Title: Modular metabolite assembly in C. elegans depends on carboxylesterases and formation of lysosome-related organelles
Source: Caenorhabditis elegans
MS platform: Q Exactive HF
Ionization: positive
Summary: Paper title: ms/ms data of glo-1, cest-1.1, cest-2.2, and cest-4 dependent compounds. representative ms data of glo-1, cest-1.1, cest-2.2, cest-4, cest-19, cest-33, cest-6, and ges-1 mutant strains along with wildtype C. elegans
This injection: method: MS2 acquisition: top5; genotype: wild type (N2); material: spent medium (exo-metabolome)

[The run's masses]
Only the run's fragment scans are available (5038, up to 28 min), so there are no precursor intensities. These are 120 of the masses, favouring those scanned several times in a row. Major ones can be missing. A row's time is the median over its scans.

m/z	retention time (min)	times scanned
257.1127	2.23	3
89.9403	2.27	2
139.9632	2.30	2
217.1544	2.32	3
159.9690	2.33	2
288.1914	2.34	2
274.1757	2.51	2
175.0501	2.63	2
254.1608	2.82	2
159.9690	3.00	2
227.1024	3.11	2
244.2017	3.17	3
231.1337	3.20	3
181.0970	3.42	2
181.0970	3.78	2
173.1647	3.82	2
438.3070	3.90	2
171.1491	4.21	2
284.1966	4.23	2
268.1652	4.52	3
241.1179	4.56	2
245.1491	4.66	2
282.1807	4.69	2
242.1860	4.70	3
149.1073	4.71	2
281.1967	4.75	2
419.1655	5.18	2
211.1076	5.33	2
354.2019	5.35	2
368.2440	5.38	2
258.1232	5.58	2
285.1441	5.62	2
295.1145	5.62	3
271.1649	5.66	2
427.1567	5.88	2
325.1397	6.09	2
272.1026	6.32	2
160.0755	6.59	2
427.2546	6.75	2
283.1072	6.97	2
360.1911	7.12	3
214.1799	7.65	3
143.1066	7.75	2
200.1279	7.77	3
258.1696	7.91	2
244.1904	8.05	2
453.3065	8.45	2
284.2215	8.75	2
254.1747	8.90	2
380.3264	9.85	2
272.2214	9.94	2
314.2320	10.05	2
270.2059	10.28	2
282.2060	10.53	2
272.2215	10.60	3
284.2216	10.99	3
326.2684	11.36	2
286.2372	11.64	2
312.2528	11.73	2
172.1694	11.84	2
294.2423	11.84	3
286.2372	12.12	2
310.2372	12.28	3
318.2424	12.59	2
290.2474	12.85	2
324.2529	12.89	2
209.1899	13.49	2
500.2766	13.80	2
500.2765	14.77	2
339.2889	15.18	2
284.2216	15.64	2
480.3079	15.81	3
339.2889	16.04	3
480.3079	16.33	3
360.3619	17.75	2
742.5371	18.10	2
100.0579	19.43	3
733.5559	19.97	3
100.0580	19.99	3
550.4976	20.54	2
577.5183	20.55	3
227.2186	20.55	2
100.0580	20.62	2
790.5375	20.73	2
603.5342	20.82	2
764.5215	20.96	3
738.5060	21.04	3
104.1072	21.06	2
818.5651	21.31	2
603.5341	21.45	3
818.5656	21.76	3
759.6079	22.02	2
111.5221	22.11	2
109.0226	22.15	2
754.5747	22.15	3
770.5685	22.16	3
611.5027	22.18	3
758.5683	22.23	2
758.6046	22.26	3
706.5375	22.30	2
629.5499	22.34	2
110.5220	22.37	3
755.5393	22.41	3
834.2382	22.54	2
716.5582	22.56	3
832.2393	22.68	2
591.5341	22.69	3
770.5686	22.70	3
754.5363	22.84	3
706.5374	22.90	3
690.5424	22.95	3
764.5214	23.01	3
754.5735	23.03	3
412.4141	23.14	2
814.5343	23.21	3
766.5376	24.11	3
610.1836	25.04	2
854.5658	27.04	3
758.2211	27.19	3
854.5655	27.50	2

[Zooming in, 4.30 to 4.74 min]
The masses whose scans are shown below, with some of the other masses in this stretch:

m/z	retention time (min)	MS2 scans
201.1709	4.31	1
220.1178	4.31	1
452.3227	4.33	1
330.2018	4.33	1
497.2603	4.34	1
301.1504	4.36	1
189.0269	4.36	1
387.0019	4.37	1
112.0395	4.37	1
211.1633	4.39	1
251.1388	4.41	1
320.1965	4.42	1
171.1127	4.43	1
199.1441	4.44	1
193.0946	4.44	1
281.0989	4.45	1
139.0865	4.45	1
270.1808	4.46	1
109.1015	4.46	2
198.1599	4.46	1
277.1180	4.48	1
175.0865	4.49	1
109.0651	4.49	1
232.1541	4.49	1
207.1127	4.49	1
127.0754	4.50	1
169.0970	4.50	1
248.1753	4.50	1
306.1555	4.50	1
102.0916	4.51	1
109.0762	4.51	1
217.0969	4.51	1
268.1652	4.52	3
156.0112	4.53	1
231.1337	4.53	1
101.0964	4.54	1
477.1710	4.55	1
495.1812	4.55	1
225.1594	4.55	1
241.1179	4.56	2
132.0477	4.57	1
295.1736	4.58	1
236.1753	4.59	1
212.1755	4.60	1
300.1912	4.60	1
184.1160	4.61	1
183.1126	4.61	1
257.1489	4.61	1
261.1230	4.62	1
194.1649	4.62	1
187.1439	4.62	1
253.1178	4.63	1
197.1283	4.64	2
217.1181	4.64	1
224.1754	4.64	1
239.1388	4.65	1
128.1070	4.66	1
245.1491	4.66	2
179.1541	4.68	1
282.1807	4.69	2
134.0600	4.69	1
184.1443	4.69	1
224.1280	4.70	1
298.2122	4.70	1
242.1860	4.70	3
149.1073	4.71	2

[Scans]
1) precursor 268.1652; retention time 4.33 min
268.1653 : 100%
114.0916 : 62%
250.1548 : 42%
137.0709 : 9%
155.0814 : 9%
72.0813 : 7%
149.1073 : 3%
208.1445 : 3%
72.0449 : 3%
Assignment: Ion formula C13H22N3O3+; adduct and structure open.
Peak formulas, by exact mass:
  72.0449 = C3H6NO+
  72.0813 = C4H10N+
  114.0916 = C6H12NO+
  137.0709 = C7H9N2O+
  149.1073 = C9H13N2+
  155.0814 = C7H11N2O2+
  208.1445 = C11H18N3O+
  250.1548 = C13H20N3O2+
  268.1653 = C13H22N3O3+ precursor

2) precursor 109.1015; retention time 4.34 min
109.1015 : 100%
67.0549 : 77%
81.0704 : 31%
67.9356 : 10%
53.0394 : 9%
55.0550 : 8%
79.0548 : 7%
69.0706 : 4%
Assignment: Ion formula C8H13+; adduct and structure open.
Peak formulas, by exact mass:
  53.0394 = C4H5+
  55.0550 = C4H7+
  67.0549 = C5H7+
  69.0706 = C5H9+
  79.0548 = C6H7+
  81.0704 = C6H9+
  109.1015 = C8H13+ precursor

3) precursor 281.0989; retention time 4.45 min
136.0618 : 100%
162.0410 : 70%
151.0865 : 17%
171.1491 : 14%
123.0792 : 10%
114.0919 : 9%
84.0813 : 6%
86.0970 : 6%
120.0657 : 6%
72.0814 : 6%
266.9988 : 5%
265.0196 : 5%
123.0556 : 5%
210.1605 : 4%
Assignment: C10H13N6O4+; most likely C10H12N6O4 as [M+H]+. No structure assigned.
Peak formulas, by exact mass:
  72.0814 = C4H10N+
  84.0813 = C5H10N+
  120.0657 = C4H10NO3+
  123.0556 = C6H7N2O+
  151.0865 = C8H11N2O+
  162.0410 = C6H4N5O+
Ranked candidates for C10H12N6O4 [M+H]+:
  3-hydroxy-2-(7H-purin-6-ylcarbamoylamino)butanoic acid, CC(O)C(NC(=O)Nc1ncnc2nc[nH]c12)C(=O)O (0.42)
  not listed (0.58)

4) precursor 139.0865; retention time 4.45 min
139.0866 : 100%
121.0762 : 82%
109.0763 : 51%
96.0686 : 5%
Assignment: Ion formula C7H11N2O+; adduct and structure open.
Peak formulas, by exact mass:
  109.0763 = C6H9N2+
  121.0762 = C7H9N2+
  139.0866 = C7H11N2O+ precursor

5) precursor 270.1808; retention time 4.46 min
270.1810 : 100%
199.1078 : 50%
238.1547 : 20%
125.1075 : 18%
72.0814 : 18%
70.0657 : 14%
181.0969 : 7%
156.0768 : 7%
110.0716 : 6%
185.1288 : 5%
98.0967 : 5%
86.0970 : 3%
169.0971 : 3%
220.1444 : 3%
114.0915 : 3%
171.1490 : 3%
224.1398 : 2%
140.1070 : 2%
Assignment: C13H24N3O3+; most likely C13H23N3O3 as [M+H]+. No structure assigned.
Peak formulas, by exact mass:
  70.0657 = C4H8N+
  72.0814 = C4H10N+
  86.0970 = C5H12N+
  98.0967 = C6H12N+
  110.0716 = C5H8N3+
  114.0915 = C6H12NO+
  125.1075 = C7H13N2+
  140.1070 = C8H14NO+
  156.0768 = C6H10N3O2+
  169.0971 = C8H13N2O2+
  171.1490 = C9H19N2O+
  181.0969 = C9H13N2O2+
  185.1288 = C9H17N2O2+
  199.1078 = C9H15N2O3+
  220.1444 = C12H18N3O+
  224.1398 = C11H18N3O2+
  238.1547 = C12H20N3O2+
  270.1810 = C13H24N3O3+ precursor

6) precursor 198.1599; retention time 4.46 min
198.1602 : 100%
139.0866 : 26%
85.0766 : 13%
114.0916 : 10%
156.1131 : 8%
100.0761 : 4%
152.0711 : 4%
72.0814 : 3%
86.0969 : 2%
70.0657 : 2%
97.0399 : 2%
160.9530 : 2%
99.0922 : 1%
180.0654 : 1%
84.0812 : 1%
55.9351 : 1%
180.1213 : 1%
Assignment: Ion formula C10H20N3O+; adduct and structure open.
Peak formulas, by exact mass:
  70.0657 = C4H8N+
  72.0814 = C4H10N+
  84.0812 = C5H10N+
  85.0766 = C4H9N2+
  86.0969 = C5H12N+
  97.0399 = C4H5N2O+
  99.0922 = C5H11N2+
  100.0761 = C5H10NO+
  114.0916 = C6H12NO+
  139.0866 = C7H11N2O+
  156.1131 = C7H14N3O+
  198.1602 = C10H20N3O+ precursor

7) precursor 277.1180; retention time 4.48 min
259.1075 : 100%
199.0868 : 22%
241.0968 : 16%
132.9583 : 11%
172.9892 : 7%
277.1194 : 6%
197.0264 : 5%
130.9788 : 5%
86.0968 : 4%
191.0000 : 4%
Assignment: C14H17N2O4+; most likely C14H16N2O4 as [M+H]+. No structure assigned.
Peak formulas, by exact mass:
  86.0968 = C5H12N+
  199.0868 = C12H11N2O+
  259.1075 = C14H15N2O3+
  277.1194 = C14H17N2O4+ precursor
Ranked candidates for C14H16N2O4 [M+H]+:
  Gluco-phenylimidazole, OCC1C(O)C(O)C(O)c2nc(-c3ccccc3)cn21 (0.20)
  not listed (0.80)

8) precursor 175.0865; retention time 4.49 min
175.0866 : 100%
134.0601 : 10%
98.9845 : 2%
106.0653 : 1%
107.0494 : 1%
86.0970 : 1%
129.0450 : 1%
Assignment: Ion formula C10H11N2O+; adduct and structure open.
Peak formulas, by exact mass:
  106.0653 = C7H8N+
  107.0494 = C7H7O+
  129.0450 = C8H5N2+
  134.0601 = C8H8NO+
  175.0866 = C10H11N2O+ precursor

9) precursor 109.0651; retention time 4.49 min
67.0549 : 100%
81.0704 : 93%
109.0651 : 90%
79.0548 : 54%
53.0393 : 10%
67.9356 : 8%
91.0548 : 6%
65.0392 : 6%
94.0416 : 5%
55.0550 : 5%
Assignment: C7H9O+; most likely C7H8O as [M+H]+. No structure assigned.
Peak formulas, by exact mass:
  53.0393 = C4H5+
  55.0550 = C4H7+
  65.0392 = C5H5+
  67.0549 = C5H7+
  79.0548 = C6H7+
  81.0704 = C6H9+
  91.0548 = C7H7+
  109.0651 = C7H9O+ precursor

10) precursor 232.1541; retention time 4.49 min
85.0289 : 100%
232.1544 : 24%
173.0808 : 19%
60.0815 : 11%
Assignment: Level 3: CAR 4:0 | C11H21NO4 | [M+H]+.
Peak formulas, by exact mass:
  60.0815 = C3H10N+
  85.0289 = C4H5O2+
  173.0808 = C8H13O4+
  232.1544 = C11H22NO4+ precursor

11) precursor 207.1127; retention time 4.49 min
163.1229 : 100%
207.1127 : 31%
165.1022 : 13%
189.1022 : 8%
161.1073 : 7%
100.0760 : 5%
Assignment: C11H15N2O2+; most likely C11H14N2O2 as [M+H]+. No structure assigned.
Peak formulas, by exact mass:
  100.0760 = C5H10NO+
  161.1073 = C10H13N2+
  163.1229 = C10H15N2+
  165.1022 = C9H13N2O+
  189.1022 = C11H13N2O+
  207.1127 = C11H15N2O2+ precursor

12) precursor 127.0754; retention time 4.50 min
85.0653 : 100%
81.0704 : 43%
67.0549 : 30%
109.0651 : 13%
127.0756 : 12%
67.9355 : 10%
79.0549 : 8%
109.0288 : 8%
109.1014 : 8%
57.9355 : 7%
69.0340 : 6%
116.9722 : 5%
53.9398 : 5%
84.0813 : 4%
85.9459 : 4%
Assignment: Ion formula C7H11O2+; adduct and structure open.
Peak formulas, by exact mass:
  67.0549 = C5H7+
  69.0340 = C4H5O+
  79.0549 = C6H7+
  81.0704 = C6H9+
  85.0653 = C5H9O+
  109.0651 = C7H9O+
  127.0756 = C7H11O2+ precursor

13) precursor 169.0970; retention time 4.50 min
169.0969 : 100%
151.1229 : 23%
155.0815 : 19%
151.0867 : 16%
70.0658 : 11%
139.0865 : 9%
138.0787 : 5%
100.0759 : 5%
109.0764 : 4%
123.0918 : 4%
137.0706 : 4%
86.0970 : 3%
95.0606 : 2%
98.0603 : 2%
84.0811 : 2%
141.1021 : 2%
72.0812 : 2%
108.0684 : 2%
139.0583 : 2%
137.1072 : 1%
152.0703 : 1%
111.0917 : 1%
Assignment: C8H13N2O2+; most likely C8H12N2O2 as [M+H]+. No structure assigned.
Peak formulas, by exact mass:
  70.0658 = C4H8N+
  72.0812 = C4H10N+
  84.0811 = C5H10N+
  86.0970 = C5H12N+
  95.0606 = C5H7N2+
  98.0603 = C5H8NO+
  100.0759 = C5H10NO+
  109.0764 = C6H9N2+
  111.0917 = C6H11N2+
  123.0918 = C7H11N2+
  137.0706 = C7H9N2O+
  138.0787 = C7H10N2O+•
  139.0865 = C7H11N2O+
  141.1021 = C7H13N2O+
  151.0867 = C8H11N2O+
  152.0703 = C8H10NO2+
  155.0815 = C7H11N2O2+
  169.0969 = C8H13N2O2+ precursor
Ranked candidates for C8H12N2O2 [M+H]+:
  2-[5-(2-hydroxyethyl)pyrazin-2-yl]ethanol, OCCc1cnc(CCO)cn1 (0.07)
  Cyclo(-Ala-Pro), CC1N=C(O)C2CCCN2C1=O (0.04)
  not listed (0.89)

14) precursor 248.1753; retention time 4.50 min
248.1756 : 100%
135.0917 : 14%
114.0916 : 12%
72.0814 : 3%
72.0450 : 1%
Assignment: Tentative composition C14H22N3O+.
Peak formulas, by exact mass:
  72.0450 = C3H6NO+
  72.0814 = C4H10N+
  114.0916 = C6H12NO+
  135.0917 = C8H11N2+
  248.1756 = C14H22N3O+ precursor

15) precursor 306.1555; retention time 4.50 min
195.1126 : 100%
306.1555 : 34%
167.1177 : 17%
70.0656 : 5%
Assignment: Tentative composition C14H20N5O3+.
Peak formulas, by exact mass:
  70.0656 = C4H8N+
  167.1177 = C9H15N2O+
  195.1126 = C10H15N2O2+
  306.1555 = C14H20N5O3+ precursor

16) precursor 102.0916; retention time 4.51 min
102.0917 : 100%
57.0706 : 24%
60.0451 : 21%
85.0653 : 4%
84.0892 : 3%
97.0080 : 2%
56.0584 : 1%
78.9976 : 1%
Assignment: Ion formula C5H12NO+; adduct and structure open.
Peak formulas, by exact mass:
  57.0706 = C4H9+
  60.0451 = C2H6NO+
  85.0653 = C5H9O+
  102.0917 = C5H12NO+ precursor

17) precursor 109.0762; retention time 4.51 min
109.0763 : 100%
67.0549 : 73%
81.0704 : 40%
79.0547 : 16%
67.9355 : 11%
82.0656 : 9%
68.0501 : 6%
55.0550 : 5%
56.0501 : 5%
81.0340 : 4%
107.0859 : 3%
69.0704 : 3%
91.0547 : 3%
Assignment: Ion formula C6H9N2+; adduct and structure open.
Peak formulas, by exact mass:
  55.0550 = C4H7+
  56.0501 = C3H6N+
  67.0549 = C5H7+
  68.0501 = C4H6N+
  69.0704 = C5H9+
  82.0656 = C5H8N+
  109.0763 = C6H9N2+ precursor

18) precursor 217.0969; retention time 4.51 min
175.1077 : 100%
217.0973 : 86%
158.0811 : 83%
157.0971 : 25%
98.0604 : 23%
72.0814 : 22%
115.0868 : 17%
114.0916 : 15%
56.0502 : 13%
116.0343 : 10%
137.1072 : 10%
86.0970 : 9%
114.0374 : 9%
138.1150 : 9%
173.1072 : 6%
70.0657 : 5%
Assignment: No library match. No confident formula. Fragments with one fitting formula: 115.0868 C5H11N2O+, 114.0916 C6H12NO+, 98.0604 C5H8NO+, 86.0970 C5H12N+, 72.0814 C4H10N+.

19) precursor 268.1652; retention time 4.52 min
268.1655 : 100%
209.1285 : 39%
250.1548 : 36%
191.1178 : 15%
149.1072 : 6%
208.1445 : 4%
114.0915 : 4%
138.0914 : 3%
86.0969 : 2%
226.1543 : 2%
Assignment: C13H22N3O3+; most likely C13H21N3O3 as [M+H]+. No structure assigned. Likely class: Diazines.
Peak formulas, by exact mass:
  86.0969 = C5H12N+
  114.0915 = C6H12NO+
  138.0914 = C8H12NO+
  149.1072 = C9H13N2+
  191.1178 = C11H15N2O+
  208.1445 = C11H18N3O+
  209.1285 = C11H17N2O2+
  250.1548 = C13H20N3O2+
  268.1655 = C13H22N3O3+ precursor

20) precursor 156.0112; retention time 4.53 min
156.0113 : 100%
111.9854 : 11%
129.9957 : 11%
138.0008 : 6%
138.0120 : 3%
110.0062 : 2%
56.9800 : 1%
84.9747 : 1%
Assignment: Ion formula C6H6NO2S+; adduct and structure open.
Peak formulas, by exact mass:
  56.9800 = C2HS+
  84.9747 = C3HOS+
  110.0062 = C5H4NS+
  111.9854 = C4H2NOS+
  129.9957 = C4H4NO2S+
  138.0008 = C6H4NOS+
  156.0113 = C6H6NO2S+ precursor

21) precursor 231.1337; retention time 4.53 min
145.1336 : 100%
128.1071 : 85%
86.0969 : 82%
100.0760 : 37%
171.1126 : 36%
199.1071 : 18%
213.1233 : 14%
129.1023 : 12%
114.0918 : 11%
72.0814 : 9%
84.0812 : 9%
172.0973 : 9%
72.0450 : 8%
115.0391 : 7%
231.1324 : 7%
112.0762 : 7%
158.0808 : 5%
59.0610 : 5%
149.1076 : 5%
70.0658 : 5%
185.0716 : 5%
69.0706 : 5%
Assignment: C10H19N2O4+; most likely C10H18N2O4 as [M+H]+. No structure assigned.
Peak formulas, by exact mass:
  59.0610 = C2H7N2+
  69.0706 = C5H9+
  70.0658 = C4H8N+
  72.0450 = C3H6NO+
  72.0814 = C4H10N+
  84.0812 = C5H10N+
  86.0969 = C5H12N+
  100.0760 = C5H10NO+
  112.0762 = C6H10NO+
  114.0918 = C6H12NO+
  115.0391 = C5H7O3+
  128.1071 = C7H14NO+
  129.1023 = C6H13N2O+
  145.1336 = C7H17N2O+
  149.1076 = C9H13N2+
  158.0808 = C7H12NO3+
  171.1126 = C8H15N2O2+
  172.0973 = C8H14NO3+
  213.1233 = C10H17N2O3+
  231.1324 = C10H19N2O4+ precursor
Ranked candidates for C10H18N2O4 [M+H]+:
  CC(=O)NCCCCCNC(=O)CC(=O)O (in silico) (0.20)
  not listed (0.80)

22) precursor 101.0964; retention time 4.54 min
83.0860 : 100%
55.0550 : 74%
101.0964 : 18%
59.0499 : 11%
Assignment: C6H13O+; most likely C6H12O as [M+H]+. No structure assigned.
Peak formulas, by exact mass:
  55.0550 = C4H7+
  59.0499 = C3H7O+
  83.0860 = C6H11+
  101.0964 = C6H13O+ precursor

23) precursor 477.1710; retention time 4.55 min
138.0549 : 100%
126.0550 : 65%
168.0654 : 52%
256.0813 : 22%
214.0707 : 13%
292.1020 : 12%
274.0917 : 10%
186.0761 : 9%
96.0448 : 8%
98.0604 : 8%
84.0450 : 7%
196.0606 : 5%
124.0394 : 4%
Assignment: [M+H-2H2O]+ of C19H32N2O14; a weak lead is alpha-Neup5Ac-(2->6)-Glcp, CC(=O)NC1C(O)OC(COC2(C(=O)O)CC(O)C(NC(C)=O)C(C(O)C(O)CO)O2)C(O)C1O or something close to it.
Peak formulas, by exact mass:
  84.0450 = C4H6NO+
  96.0448 = C5H6NO+
  98.0604 = C5H8NO+
  124.0394 = C6H6NO2+
  126.0550 = C6H8NO2+
  138.0549 = C7H8NO2+
  168.0654 = C8H10NO3+
  186.0761 = C8H12NO4+
  196.0606 = C9H10NO4+
  214.0707 = C9H12NO5+
Ranked candidates for C19H32N2O14 [M+H-2H2O]+:
  alpha-Neup5Ac-(2->6)-Glcp, CC(=O)NC1C(O)OC(COC2(C(=O)O)CC(O)C(NC(C)=O)C(C(O)C(O)CO)O2)C(O)C1O (0.40)
  CC(=O)NC1C(OC2CC(O)(C(=O)O)OC(C(O)C(O)CO)C2NC(C)=O)OC(CO)C(O)C1O (0.07)
  CC(=O)NC(C=O)C(OC(=O)C1(O)CC(O)C(NC(C)=O)C(C(O)C(O)CO)O1)C(O)C(O)CO (0.04)
  CC(=O)NC1C(OC2(C(=O)O)CC(O)C(NC(C)=O)C(C(O)C(O)CO)O2)OC(CO)C(O)C1O (0.04)
  Neu5Ac-(alpha-2->3)-GalpNAc, CC(=O)NC1C(O)CC(OC2C(O)C(CO)OC(O)C2NC(C)=O)(C(=O)O)OC1C(O)C(O)CO (0.04)
  not listed (0.41)

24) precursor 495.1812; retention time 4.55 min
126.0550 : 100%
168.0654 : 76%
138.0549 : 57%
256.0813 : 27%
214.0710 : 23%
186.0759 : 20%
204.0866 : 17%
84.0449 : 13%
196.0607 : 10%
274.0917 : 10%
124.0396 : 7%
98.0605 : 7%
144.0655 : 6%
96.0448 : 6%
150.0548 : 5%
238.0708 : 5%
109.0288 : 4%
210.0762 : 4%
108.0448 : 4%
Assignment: Elutes with scan 23, and the two masses fit one molecule, C19H32N2O14, as [M+H-2H2O]+ there and [M+H-H2O]+ here. So this ion is probably C19H31N2O13+.
Peak formulas, by exact mass:
  84.0449 = C4H6NO+
  96.0448 = C5H6NO+
  98.0605 = C5H8NO+
  108.0448 = C6H6NO+
  109.0288 = C6H5O2+
  124.0396 = C6H6NO2+
  126.0550 = C6H8NO2+
  138.0549 = C7H8NO2+
  144.0655 = C6H10NO3+
  150.0548 = C8H8NO2+
  168.0654 = C8H10NO3+
  186.0759 = C8H12NO4+
  196.0607 = C9H10NO4+
  204.0866 = C8H14NO5+
  210.0762 = C10H12NO4+
  214.0710 = C9H12NO5+
  238.0708 = C11H12NO5+
  256.0813 = C11H14NO6+

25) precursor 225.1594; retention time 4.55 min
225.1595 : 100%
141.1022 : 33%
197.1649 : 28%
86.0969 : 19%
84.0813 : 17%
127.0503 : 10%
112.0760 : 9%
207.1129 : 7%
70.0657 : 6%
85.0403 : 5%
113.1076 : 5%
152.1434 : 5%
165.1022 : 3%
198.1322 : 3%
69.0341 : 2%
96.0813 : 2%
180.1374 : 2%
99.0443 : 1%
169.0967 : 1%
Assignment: Tentative composition C12H21N2O2+.
Peak formulas, by exact mass:
  69.0341 = C4H5O+
  70.0657 = C4H8N+
  84.0813 = C5H10N+
  85.0403 = C3H5N2O+
  86.0969 = C5H12N+
  96.0813 = C6H10N+
  99.0443 = C5H7O2+
  112.0760 = C6H10NO+
  113.1076 = C6H13N2+
  127.0503 = C5H7N2O2+
  141.1022 = C7H13N2O+
  152.1434 = C10H18N+
  165.1022 = C9H13N2O+
  169.0967 = C8H13N2O2+
  197.1649 = C11H21N2O+
  225.1595 = C12H21N2O2+ precursor

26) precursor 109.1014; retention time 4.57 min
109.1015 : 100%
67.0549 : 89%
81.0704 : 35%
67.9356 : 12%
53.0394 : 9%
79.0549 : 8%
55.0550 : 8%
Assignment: Ion formula C8H13+; adduct and structure open.
Peak formulas, by exact mass:
  53.0394 = C4H5+
  55.0550 = C4H7+
  67.0549 = C5H7+
  79.0549 = C6H7+
  81.0704 = C6H9+
  109.1015 = C8H13+ precursor

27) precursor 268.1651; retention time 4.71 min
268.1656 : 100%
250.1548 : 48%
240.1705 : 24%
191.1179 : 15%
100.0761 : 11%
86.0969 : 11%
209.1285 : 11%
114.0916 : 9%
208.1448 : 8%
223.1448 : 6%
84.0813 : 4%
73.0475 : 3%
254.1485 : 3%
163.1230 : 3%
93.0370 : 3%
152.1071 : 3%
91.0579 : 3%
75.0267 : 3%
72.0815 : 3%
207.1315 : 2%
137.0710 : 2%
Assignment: C13H22N3O3+; most likely C13H21N3O3 as [M+H]+. No structure assigned.
Peak formulas, by exact mass:
  72.0815 = C4H10N+
  84.0813 = C5H10N+
  86.0969 = C5H12N+
  100.0761 = C5H10NO+
  114.0916 = C6H12NO+
  137.0710 = C7H9N2O+
  152.1071 = C9H14NO+
  163.1230 = C10H15N2+
  191.1179 = C11H15N2O+
  208.1448 = C11H18N3O+
  209.1285 = C11H17N2O2+
  223.1448 = C12H19N2O2+
  240.1705 = C12H22N3O2+
  250.1548 = C13H20N3O2+
  268.1656 = C13H22N3O3+ precursor

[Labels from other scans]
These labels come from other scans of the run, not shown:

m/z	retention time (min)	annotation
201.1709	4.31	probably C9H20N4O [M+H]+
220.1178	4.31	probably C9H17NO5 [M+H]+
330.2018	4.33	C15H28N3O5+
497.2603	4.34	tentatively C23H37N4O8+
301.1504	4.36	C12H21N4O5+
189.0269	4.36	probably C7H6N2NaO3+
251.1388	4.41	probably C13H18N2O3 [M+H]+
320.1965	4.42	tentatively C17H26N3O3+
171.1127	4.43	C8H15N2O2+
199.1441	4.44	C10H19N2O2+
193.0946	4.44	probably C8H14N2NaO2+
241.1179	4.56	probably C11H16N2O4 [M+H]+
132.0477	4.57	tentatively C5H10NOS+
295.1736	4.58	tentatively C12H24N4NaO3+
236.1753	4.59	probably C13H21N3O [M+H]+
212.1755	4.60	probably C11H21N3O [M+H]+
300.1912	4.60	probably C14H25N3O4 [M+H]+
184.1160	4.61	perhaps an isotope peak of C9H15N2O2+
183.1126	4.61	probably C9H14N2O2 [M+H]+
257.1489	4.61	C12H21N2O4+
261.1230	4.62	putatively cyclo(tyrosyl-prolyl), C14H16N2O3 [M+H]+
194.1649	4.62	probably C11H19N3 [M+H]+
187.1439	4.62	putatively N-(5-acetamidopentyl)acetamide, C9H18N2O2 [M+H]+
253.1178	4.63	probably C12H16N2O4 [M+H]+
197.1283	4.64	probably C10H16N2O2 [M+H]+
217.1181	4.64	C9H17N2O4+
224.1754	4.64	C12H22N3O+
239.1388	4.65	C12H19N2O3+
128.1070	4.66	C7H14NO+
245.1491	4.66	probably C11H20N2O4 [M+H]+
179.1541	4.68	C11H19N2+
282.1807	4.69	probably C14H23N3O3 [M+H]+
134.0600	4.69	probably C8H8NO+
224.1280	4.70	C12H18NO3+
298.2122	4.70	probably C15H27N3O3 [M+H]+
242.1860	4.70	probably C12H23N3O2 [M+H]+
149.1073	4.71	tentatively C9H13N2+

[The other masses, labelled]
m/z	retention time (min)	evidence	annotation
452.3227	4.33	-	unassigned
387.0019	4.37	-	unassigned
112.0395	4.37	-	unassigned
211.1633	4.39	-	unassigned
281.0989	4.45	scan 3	probably C10H12N6O4 [M+H]+
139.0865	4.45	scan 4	C7H11N2O+
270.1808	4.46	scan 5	probably C13H23N3O3 [M+H]+
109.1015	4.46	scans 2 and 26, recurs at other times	C8H13+ (perhaps background, or a peak's tail)
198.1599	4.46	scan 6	C10H20N3O+
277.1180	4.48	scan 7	probably C14H16N2O4 [M+H]+
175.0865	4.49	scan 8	C10H11N2O+
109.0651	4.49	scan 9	probably C7H8O [M+H]+
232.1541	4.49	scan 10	CAR 4:0, C11H21NO4 [M+H]+
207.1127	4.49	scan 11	probably C11H14N2O2 [M+H]+
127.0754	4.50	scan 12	C7H11O2+
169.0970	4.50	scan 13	probably C8H12N2O2 [M+H]+
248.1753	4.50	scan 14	tentatively C14H22N3O+
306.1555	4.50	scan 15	tentatively C14H20N5O3+
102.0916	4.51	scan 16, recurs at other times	C5H12NO+ (perhaps background, or a peak's tail)
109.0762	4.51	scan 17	C6H9N2+
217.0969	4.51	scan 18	unassigned
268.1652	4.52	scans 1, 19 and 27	probably C13H21N3O3 [M+H]+
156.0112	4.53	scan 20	C6H6NO2S+
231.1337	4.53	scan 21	probably C10H18N2O4 [M+H]+
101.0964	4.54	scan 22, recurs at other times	probably C6H12O [M+H]+ (perhaps background, or a peak's tail)
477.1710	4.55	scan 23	tentatively alpha-Neup5Ac-(2->6)-Glcp or an isomer, C19H32N2O14 [M+H-2H2O]+
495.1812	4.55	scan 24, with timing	probably [M+H-H2O]+ of the molecule that gives 477.1710 (tentatively alpha-Neup5Ac-(2->6)-Glcp or an isomer)
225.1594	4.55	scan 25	tentatively C12H21N2O2+
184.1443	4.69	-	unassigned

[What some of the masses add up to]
- At 4.55 min, 2 masses probably come from one molecule, tentatively alpha-Neup5Ac-(2->6)-Glcp or an isomer (C19H32N2O14): 477.1710 [M+H-2H2O]+ and 495.1812 [M+H-H2O]+.